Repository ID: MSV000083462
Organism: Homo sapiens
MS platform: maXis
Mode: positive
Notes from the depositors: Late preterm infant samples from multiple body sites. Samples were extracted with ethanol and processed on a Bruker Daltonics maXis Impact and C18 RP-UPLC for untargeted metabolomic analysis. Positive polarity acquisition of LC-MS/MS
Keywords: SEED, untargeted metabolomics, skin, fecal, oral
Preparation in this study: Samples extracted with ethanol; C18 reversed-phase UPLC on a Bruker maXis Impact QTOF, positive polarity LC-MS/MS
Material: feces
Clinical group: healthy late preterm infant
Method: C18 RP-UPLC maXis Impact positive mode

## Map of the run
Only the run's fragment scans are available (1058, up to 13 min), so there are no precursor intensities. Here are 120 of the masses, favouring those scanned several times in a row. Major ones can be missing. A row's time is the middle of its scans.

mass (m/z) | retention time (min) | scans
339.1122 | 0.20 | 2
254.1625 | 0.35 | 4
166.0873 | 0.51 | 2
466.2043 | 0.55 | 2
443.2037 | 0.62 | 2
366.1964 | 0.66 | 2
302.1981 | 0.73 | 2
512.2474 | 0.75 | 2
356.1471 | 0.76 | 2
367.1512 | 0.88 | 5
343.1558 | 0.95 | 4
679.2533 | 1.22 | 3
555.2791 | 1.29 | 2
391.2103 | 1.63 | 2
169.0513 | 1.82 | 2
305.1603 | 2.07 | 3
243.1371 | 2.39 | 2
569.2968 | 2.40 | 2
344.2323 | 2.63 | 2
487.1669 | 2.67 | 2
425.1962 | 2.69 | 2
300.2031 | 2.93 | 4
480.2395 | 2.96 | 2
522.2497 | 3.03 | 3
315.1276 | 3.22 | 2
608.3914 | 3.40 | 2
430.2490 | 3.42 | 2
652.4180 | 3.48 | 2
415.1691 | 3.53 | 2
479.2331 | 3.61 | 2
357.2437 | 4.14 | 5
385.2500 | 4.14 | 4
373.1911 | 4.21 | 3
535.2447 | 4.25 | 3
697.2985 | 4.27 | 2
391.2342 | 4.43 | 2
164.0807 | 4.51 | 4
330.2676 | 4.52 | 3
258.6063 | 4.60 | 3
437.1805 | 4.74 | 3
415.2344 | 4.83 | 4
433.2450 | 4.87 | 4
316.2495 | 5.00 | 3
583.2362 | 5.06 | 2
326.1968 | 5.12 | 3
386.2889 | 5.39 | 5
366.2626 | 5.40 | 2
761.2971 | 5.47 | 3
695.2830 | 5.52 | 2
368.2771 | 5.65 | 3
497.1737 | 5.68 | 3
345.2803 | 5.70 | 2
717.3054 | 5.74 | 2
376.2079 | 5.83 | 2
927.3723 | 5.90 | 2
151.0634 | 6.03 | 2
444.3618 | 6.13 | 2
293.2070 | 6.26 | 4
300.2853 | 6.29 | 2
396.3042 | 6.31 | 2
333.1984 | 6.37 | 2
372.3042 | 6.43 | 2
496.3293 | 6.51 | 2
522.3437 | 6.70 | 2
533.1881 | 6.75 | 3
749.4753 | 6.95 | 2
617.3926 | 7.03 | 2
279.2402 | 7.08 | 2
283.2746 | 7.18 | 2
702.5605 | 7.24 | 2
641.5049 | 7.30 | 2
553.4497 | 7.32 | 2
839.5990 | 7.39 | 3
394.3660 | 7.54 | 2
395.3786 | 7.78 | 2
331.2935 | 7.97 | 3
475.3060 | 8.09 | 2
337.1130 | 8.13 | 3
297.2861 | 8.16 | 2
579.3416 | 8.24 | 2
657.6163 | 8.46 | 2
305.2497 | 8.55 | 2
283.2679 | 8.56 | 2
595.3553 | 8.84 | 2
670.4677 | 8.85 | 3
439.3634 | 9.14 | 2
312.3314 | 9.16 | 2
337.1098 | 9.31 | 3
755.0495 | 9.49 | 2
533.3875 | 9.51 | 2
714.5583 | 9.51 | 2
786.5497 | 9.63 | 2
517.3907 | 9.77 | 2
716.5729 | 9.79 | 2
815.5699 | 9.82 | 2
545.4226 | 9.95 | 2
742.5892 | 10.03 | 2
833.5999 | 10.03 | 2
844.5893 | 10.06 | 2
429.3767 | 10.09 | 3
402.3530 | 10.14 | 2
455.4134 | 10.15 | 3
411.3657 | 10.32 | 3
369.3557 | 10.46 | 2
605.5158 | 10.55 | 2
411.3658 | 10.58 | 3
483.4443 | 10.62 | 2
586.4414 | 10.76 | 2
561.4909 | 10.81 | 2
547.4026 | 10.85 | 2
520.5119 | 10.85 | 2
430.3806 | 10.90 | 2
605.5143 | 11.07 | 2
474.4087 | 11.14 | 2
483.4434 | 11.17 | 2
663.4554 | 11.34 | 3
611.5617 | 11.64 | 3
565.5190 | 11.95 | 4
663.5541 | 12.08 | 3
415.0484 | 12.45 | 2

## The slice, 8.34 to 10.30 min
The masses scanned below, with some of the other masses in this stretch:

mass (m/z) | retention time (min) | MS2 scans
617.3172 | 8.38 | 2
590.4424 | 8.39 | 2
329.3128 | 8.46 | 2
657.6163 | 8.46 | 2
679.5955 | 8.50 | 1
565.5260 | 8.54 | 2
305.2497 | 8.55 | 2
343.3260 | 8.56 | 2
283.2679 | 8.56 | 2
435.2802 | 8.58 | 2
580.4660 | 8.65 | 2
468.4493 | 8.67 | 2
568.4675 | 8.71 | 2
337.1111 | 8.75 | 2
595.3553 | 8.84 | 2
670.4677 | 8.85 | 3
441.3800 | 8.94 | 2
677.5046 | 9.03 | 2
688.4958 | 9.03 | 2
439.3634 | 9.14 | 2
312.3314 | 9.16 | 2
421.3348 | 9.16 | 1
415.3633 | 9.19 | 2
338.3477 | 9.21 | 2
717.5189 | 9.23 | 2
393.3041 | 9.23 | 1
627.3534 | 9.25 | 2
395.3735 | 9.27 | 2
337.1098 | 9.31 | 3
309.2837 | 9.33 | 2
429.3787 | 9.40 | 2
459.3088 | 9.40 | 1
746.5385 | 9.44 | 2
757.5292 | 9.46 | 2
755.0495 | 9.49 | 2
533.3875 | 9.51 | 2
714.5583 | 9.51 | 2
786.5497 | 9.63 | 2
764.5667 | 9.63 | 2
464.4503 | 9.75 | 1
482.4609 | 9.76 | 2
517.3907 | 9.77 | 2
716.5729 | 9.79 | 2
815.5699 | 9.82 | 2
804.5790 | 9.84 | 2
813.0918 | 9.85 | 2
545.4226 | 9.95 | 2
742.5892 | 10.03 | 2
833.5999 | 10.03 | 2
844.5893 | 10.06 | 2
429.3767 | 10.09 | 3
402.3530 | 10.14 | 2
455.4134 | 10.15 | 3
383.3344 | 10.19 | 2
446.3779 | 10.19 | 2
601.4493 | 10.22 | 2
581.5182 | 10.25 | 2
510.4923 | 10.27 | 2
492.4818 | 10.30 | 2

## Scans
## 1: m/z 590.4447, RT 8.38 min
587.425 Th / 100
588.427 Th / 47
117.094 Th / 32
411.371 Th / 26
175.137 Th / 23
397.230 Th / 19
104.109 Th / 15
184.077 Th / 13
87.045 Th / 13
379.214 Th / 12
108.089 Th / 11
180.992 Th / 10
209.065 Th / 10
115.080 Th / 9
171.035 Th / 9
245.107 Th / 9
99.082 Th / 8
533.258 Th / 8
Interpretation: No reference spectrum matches. No formula scored well. Fragments with one fitting formula: 104.109 C5H14NO+, 87.045 C4H7O2+.

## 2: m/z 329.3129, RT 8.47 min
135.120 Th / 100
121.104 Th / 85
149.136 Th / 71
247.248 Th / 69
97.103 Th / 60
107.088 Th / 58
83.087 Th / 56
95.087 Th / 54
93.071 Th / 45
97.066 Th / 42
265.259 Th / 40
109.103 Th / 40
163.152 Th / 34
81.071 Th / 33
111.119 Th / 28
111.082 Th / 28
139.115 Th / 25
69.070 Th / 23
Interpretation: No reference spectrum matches. No formula scored well. Fragments with one fitting formula: 111.119 C8H15+, 109.103 C8H13+, 107.088 C8H11+, 97.103 C7H13+, 95.087 C7H11+, 93.071 C7H9+, 83.087 C6H11+, 81.071 C6H9+, 69.070 C5H9+.

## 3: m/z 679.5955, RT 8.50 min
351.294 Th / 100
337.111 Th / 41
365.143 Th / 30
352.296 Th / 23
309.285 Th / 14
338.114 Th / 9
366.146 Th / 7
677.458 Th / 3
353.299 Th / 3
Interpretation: Composition C40H80NaO6+; not identified further.

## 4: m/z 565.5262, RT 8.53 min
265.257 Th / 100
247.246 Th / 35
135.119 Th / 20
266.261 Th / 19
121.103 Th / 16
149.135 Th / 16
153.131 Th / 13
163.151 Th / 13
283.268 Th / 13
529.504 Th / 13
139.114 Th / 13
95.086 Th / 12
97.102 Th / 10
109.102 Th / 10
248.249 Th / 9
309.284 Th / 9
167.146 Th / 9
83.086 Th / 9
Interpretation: Composition C36H69O4+; not identified further. Estimated probability 1.00.
Peaks: 529.504 = C36H65O2+; 283.268 = C18H35O2+; 247.246 = C18H31+; 149.135 = C11H17+; 139.114 = C9H15O+; 135.119 = C10H15+; 121.103 = C9H13+; 109.102 = C8H13+; 97.102 = C7H13+; 95.086 = C7H11+; 83.086 = C6H11+

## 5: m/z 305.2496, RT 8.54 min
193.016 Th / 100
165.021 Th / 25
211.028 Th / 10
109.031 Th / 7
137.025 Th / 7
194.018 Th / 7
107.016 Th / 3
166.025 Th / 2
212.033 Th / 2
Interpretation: Ion formula probably C18H34NaO2+. Another ion of the same compound would help confirm this. Some main peaks are unassigned, so the spectrum may be mixed.

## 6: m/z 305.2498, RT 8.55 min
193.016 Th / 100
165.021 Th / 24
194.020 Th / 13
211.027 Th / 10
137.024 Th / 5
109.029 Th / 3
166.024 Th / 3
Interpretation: Ion formula probably C18H34NaO2+. Another ion of the same compound would help confirm this. Some main peaks are unassigned, so the spectrum may be mixed.

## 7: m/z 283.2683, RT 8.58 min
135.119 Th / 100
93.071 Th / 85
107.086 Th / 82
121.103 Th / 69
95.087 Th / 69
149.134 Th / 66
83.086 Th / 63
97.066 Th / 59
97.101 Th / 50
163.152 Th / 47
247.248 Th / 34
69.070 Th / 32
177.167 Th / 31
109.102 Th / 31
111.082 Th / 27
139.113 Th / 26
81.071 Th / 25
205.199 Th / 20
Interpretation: C18H35O2+; most likely C18H34O2 as [M+H]+. No structure assigned. Estimated probability 0.85.
Peaks: 149.134 = C11H17+; 139.113 = C9H15O+; 135.119 = C10H15+; 121.103 = C9H13+; 111.082 = C7H11O+; 109.102 = C8H13+; 107.086 = C8H11+; 97.101 = C7H13+; 97.066 = C6H9O+; 95.087 = C7H11+; 93.071 = C7H9+; 83.086 = C6H11+; 81.071 = C6H9+; 69.070 = C5H9+

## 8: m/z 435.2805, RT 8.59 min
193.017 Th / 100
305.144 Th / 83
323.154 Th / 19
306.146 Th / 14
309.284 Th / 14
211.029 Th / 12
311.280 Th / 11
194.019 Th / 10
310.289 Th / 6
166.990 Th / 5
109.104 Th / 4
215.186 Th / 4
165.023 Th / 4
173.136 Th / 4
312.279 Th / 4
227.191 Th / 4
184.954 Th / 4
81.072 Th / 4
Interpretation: Ion formula probably C25H39O6+. A better scan would help confirm this. Some main peaks are unassigned, so the spectrum may be mixed.

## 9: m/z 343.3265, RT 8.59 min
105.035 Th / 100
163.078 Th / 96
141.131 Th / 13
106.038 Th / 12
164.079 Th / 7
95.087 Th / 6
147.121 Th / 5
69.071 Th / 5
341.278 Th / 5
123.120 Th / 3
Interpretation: Composition C21H43O3+; not identified further. Some main peaks are unassigned, so the spectrum may be mixed.

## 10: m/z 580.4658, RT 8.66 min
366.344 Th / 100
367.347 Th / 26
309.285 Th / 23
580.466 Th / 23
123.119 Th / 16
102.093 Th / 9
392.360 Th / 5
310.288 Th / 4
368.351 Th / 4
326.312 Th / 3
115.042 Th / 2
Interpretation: Ion formula probably C34H62NO6+. Some main peaks are unassigned, so the spectrum may be mixed.

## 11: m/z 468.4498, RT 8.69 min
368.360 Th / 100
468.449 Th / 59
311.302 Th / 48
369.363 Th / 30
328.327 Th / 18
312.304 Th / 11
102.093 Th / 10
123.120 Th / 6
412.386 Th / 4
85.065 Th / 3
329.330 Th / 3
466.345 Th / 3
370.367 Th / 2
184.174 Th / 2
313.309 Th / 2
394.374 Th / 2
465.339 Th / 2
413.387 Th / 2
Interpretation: Ion formula probably C29H58NO3+. Some main peaks are unassigned, so the spectrum may be mixed.

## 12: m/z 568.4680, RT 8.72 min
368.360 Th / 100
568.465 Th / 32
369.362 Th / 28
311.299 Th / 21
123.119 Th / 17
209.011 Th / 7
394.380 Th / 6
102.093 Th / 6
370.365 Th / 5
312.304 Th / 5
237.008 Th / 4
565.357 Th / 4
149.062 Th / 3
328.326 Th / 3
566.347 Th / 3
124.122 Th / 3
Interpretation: Ion formula probably C33H62NO6+. Some main peaks are unassigned, so the spectrum may be mixed.

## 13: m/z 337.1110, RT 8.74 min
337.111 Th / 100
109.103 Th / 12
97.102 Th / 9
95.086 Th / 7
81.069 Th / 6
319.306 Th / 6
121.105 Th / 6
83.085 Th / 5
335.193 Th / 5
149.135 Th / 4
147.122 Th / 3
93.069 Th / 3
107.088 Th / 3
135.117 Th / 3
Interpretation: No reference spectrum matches. Tentative formulas, best first: C20H17O5+ 0.33; C17H21O5S+ 0.26; C11H22NaO10+ 0.09. Fragments with one fitting formula: 149.135 C11H17+, 109.103 C8H13+, 107.088 C8H11+, 97.102 C7H13+, 83.085 C6H11+.

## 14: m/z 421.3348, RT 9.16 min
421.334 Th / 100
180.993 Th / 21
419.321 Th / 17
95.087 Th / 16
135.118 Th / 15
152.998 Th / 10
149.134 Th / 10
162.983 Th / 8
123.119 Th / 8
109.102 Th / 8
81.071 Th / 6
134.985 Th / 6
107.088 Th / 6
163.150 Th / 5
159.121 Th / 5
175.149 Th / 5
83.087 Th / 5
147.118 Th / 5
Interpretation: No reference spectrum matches. No formula scored well. Fragments with one fitting formula: 163.150 C12H19+, 149.134 C11H17+, 123.119 C9H15+, 107.088 C8H11+, 95.087 C7H11+, 83.087 C6H11+, 81.071 C6H9+.

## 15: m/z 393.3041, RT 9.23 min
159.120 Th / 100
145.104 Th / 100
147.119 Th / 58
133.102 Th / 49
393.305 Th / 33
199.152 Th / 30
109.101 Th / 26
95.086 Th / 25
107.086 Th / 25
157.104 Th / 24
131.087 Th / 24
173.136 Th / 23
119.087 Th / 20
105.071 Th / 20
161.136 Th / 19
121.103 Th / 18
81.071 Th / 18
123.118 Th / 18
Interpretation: Ion formula probably C24H41O4+. Estimated probability 0.63.
Peaks: 393.305 = C24H41O4+ (precursor); 157.104 = C12H13+; 147.119 = C11H15+; 145.104 = C11H13+; 133.102 = C10H13+; 131.087 = C10H11+; 123.118 = C9H15+; 121.103 = C9H13+; 119.087 = C9H11+; 109.101 = C8H13+; 107.086 = C8H11+; 105.071 = C8H9+; 95.086 = C7H11+; 81.071 = C6H9+

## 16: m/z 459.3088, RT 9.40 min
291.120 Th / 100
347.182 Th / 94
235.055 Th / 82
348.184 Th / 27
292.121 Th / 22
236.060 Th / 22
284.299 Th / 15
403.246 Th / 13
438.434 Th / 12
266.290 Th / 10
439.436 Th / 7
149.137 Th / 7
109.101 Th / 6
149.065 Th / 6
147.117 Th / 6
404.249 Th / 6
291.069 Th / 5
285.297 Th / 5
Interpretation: C28H44O3P+; most likely C28H43O3P as [M+H]+. No structure assigned.

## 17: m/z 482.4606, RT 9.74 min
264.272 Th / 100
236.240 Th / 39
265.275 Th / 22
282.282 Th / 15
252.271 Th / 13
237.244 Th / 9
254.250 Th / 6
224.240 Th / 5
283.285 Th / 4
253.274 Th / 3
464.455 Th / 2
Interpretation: Fragments are those of a ceramide. Mass fits Cer 30:1;O2, C30H59NO3, as [M+H]+.
Peaks: 282.282 = C18H36NO+; 264.272 = C18H34N+; 254.250 = C16H32NO+; 252.271 = C17H34N+; 236.240 = C16H30N+; 224.240 = C15H30N+

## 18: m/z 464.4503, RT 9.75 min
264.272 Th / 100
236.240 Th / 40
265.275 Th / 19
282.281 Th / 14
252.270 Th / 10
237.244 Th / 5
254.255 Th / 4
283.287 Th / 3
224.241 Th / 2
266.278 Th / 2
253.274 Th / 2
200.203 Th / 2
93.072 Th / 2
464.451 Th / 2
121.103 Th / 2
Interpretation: Appears at about the same time as scan 17, and the two masses fit one molecule, C30H59NO3, as [M+H]+ there and [M+H-H2O]+ here. Level 3: Cer 30:1;O2 | C30H59NO3 | [M+H-H2O]+.
Peaks: 464.451 = C30H58NO2+ (precursor); 282.281 = C18H36NO+; 264.272 = C18H34N+; 252.270 = C17H34N+; 236.240 = C16H30N+

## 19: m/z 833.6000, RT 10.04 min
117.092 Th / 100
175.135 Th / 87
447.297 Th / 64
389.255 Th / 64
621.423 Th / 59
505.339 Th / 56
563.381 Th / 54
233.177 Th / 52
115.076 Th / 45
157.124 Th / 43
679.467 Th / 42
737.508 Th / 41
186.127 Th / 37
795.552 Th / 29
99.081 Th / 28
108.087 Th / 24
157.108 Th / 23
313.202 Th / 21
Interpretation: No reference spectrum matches. No formula scored well.

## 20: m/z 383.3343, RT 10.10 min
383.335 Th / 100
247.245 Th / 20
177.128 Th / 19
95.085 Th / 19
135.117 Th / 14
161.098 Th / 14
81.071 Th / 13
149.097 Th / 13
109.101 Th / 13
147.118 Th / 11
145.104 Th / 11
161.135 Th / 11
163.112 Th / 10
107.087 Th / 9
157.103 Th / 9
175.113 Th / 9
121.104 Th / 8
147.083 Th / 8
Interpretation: Tentatively CC(C)CCCC(C)C1CCC2C3=CC=C4CC(=O)CCC4(C)C3CCC21C (C27H42O, [M+H]+). Estimated probability 0.68. Class: Steroids and steroid derivatives.
Peaks: 383.335 = C27H43O+ (precursor); 247.245 = C18H31+; 177.128 = C12H17O+; 175.113 = C12H15O+; 163.112 = C11H15O+; 161.098 = C11H13O+; 157.103 = C12H13+; 149.097 = C10H13O+; 147.118 = C11H15+; 147.083 = C10H11O+; 135.117 = C10H15+; 109.101 = C8H13+; 107.087 = C8H11+; 95.085 = C7H11+; 81.071 = C6H9+
Possible structures for C27H42O [M+H]+ (probability): CC(C)CCCC(C)C1CCC2C3=CC=C4CC(=O)CCC4(C)C3CCC21C 68%; none of these 32%

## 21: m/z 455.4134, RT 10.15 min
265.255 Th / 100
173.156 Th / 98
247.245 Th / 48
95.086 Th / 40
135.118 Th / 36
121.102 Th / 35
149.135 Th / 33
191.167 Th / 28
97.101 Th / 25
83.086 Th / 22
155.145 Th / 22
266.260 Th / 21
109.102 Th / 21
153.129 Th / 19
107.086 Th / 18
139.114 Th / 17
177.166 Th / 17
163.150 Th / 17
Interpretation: C28H55O4+; most likely C28H54O4 as [M+H]+. No structure assigned. Estimated probability 1.00. Class: Fatty Acyls.
Peaks: 265.255 = C18H33O+; 247.245 = C18H31+; 191.167 = C10H23O3+; 177.166 = C13H21+; 173.156 = C10H21O2+; 163.150 = C12H19+; 155.145 = C10H19O+; 153.129 = C10H17O+; 149.135 = C11H17+; 139.114 = C9H15O+; 135.118 = C10H15+; 121.102 = C9H13+; 109.102 = C8H13+; 107.086 = C8H11+; 97.101 = C7H13+; 95.086 = C7H11+; 83.086 = C6H11+

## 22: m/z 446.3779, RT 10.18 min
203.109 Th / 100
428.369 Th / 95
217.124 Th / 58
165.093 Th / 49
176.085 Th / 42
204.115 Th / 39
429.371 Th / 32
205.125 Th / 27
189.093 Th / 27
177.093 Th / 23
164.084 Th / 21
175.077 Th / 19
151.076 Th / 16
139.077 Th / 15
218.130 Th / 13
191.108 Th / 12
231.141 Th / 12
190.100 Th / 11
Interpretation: Level 4: C27H47N3O2 | [M+H]+.
Peaks: 428.369 = C27H46N3O+; 231.141 = C15H19O2+; 217.124 = C14H17O2+; 205.125 = C13H17O2+; 204.115 = C11H14N3O+; 203.109 = C13H15O2+; 191.108 = C12H15O2+; 189.093 = C12H13O2+; 177.093 = C11H13O2+; 175.077 = C11H11O2+; 165.093 = C10H13O2+; 151.076 = C9H11O2+; 139.077 = C8H11O2+

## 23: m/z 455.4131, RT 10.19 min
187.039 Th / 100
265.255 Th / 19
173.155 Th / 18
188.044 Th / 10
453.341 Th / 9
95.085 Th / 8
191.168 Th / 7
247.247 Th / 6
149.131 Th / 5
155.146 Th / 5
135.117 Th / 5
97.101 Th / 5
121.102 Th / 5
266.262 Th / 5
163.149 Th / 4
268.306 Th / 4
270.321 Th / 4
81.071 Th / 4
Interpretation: C28H55O4+; most likely C28H54O4 as [M+H]+. No structure assigned.

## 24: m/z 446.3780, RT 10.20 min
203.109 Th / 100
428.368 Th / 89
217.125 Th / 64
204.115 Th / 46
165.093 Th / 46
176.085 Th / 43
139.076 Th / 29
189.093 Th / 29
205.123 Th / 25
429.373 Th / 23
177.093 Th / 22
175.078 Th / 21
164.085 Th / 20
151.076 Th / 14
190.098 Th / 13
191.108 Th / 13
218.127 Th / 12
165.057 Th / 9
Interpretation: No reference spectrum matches. Tentative formulas, best first: C27H48N3O2+ 0.89. The first would be C27H47N3O2 as [M+H]+. If C27H48N3O2+: fragment formulas: 428.368 C27H46N3O+, 217.125 C14H17O2+, 205.123 C13H17O2+, 204.115 C11H14N3O+, 203.109 C13H15O2+, 191.108 C12H15O2+, 189.093 C12H13O2+, 177.093 C11H13O2+, 175.078 C11H11O2+, 165.093 C10H13O2+, 151.076 C9H11O2+, 139.076 C8H11O2+. Mass differences fit H2O to 428.368.

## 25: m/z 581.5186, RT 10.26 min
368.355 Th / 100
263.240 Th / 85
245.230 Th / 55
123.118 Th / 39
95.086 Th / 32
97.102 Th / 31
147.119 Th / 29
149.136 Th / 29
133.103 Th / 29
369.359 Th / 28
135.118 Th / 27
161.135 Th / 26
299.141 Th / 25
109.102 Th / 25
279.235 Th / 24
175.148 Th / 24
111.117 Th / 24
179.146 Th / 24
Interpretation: Ion formula probably C36H69O5+. Estimated probability 0.72.
Peaks: 279.235 = C18H31O2+; 263.240 = C18H31O+; 245.230 = C18H29+; 175.148 = C13H19+; 161.135 = C12H17+; 147.119 = C11H15+; 135.118 = C10H15+; 133.103 = C10H13+; 123.118 = C9H15+; 111.117 = C8H15+; 109.102 = C8H13+; 97.102 = C7H13+; 95.086 = C7H11+
Possible structures for C36H68O5 [M+H]+ (probability): 12-(12-hydroxyoctadecanoyloxy)octadec-9-enoic acid, CCCCCCC(O)CCCCCCCCCCC(=O)OC(CC=CCCCCCCCC(=O)O)CCCCCC 16%; [(Z,12R)-12-hydroxyoctadec-9-enoyl] 12-hydroxyoctadecanoate, CCCCCCC(O)CC=CCCCCCCCC(=O)OC(=O)CCCCCCCCCCC(O)CCCCCC 7%; none of these 77%

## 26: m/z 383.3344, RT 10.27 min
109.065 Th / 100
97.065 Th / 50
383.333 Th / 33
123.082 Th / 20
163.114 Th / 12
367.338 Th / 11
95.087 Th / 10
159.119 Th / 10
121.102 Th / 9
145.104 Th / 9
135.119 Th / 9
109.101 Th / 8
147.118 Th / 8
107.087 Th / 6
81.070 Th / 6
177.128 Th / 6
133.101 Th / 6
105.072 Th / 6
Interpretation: Composition C27H43O+; not identified further. Estimated probability 1.00.
Peaks: 383.333 = C27H43O+ (precursor); 177.128 = C12H17O+; 163.114 = C11H15O+; 159.119 = C12H15+; 147.118 = C11H15+; 145.104 = C11H13+; 135.119 = C10H15+; 133.101 = C10H13+; 123.082 = C8H11O+; 121.102 = C9H13+; 109.101 = C8H13+; 109.065 = C7H9O+; 107.087 = C8H11+; 105.072 = C8H9+; 97.065 = C6H9O+; 95.087 = C7H11+; 81.070 = C6H9+

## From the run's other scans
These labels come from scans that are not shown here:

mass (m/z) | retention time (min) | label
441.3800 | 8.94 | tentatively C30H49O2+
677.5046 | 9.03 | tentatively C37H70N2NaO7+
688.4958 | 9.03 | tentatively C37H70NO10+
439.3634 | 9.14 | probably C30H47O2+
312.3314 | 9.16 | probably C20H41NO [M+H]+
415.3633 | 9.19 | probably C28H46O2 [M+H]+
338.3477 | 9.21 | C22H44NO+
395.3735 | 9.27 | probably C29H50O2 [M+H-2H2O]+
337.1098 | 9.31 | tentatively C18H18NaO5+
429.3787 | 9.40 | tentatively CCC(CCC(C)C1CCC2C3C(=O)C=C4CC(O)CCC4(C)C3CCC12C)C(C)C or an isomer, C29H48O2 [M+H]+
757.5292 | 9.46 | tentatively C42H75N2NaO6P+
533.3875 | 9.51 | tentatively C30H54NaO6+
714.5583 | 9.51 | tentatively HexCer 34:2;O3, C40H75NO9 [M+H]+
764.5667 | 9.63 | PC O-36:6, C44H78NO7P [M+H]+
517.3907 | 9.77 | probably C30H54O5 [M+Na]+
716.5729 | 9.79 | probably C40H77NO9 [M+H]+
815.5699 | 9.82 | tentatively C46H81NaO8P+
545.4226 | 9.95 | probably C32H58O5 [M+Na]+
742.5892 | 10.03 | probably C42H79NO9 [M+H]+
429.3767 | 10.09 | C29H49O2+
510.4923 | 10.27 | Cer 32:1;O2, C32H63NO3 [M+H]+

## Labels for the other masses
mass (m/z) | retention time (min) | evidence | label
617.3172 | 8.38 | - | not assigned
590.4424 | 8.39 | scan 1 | not assigned
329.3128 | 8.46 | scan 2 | not assigned
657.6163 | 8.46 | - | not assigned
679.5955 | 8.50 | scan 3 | probably C40H80NaO6+
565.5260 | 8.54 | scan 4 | C36H69O4+
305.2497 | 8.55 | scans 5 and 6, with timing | probably [M+Na]+ of the molecule that gives 283.2679 (C18H34O2)
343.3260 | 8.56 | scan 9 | probably C21H43O3+ (the spectrum may be mixed)
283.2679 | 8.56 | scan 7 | probably C18H34O2 [M+H]+
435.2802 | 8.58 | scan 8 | tentatively C25H39O6+ (the spectrum may be mixed)
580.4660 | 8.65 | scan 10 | tentatively C34H62NO6+ (the spectrum may be mixed)
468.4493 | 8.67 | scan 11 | tentatively C29H58NO3+ (the spectrum may be mixed)
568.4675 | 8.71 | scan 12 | tentatively C33H62NO6+ (the spectrum may be mixed)
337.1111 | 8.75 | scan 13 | not assigned
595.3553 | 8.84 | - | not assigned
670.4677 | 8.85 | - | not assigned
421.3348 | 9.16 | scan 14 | not assigned
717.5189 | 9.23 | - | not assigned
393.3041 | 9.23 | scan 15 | tentatively C24H41O4+
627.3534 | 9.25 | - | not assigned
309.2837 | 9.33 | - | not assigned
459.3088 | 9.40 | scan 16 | probably C28H43O3P [M+H]+
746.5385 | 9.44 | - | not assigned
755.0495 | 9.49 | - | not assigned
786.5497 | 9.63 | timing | probably [M+Na]+ of the molecule that gives 764.5667 (PC O-36:6)
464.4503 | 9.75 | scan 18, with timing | probably [M+H-H2O]+ of the molecule that gives 482.4609 (Cer 30:1;O2)
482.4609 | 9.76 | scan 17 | Cer 30:1;O2, C30H59NO3 [M+H]+
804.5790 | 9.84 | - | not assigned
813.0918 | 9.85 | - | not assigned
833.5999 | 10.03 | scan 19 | not assigned
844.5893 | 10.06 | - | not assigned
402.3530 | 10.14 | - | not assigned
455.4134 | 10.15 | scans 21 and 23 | probably C28H54O4 [M+H]+
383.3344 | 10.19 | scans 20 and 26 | tentatively CC(C)CCCC(C)C1CCC2C3=CC=C4CC(=O)CCC4(C)C3CCC21C, C27H42O [M+H]+
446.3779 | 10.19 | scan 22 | probably C27H47N3O2 [M+H]+
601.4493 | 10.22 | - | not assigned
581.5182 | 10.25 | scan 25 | tentatively C36H69O5+
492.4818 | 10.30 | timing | probably [M+H-H2O]+ of the molecule that gives 510.4923 (Cer 32:1;O2)

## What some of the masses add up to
- At 8.56 min, 2 masses probably come from one molecule, C18H34O2: 283.2679 [M+H]+ and 305.2497 [M+Na]+.
- At 9.63 min, 2 masses probably come from one molecule, PC O-36:6 (C44H78NO7P): 764.5667 [M+H]+ and 786.5497 [M+Na]+.
- At 9.76 min, 2 masses probably come from one molecule, Cer 30:1;O2 (C30H59NO3): 482.4609 [M+H]+ and 464.4503 [M+H-H2O]+.
- At 10.27 min, 2 masses probably come from one molecule, Cer 32:1;O2 (C32H63NO3): 510.4923 [M+H]+ and 492.4818 [M+H-H2O]+.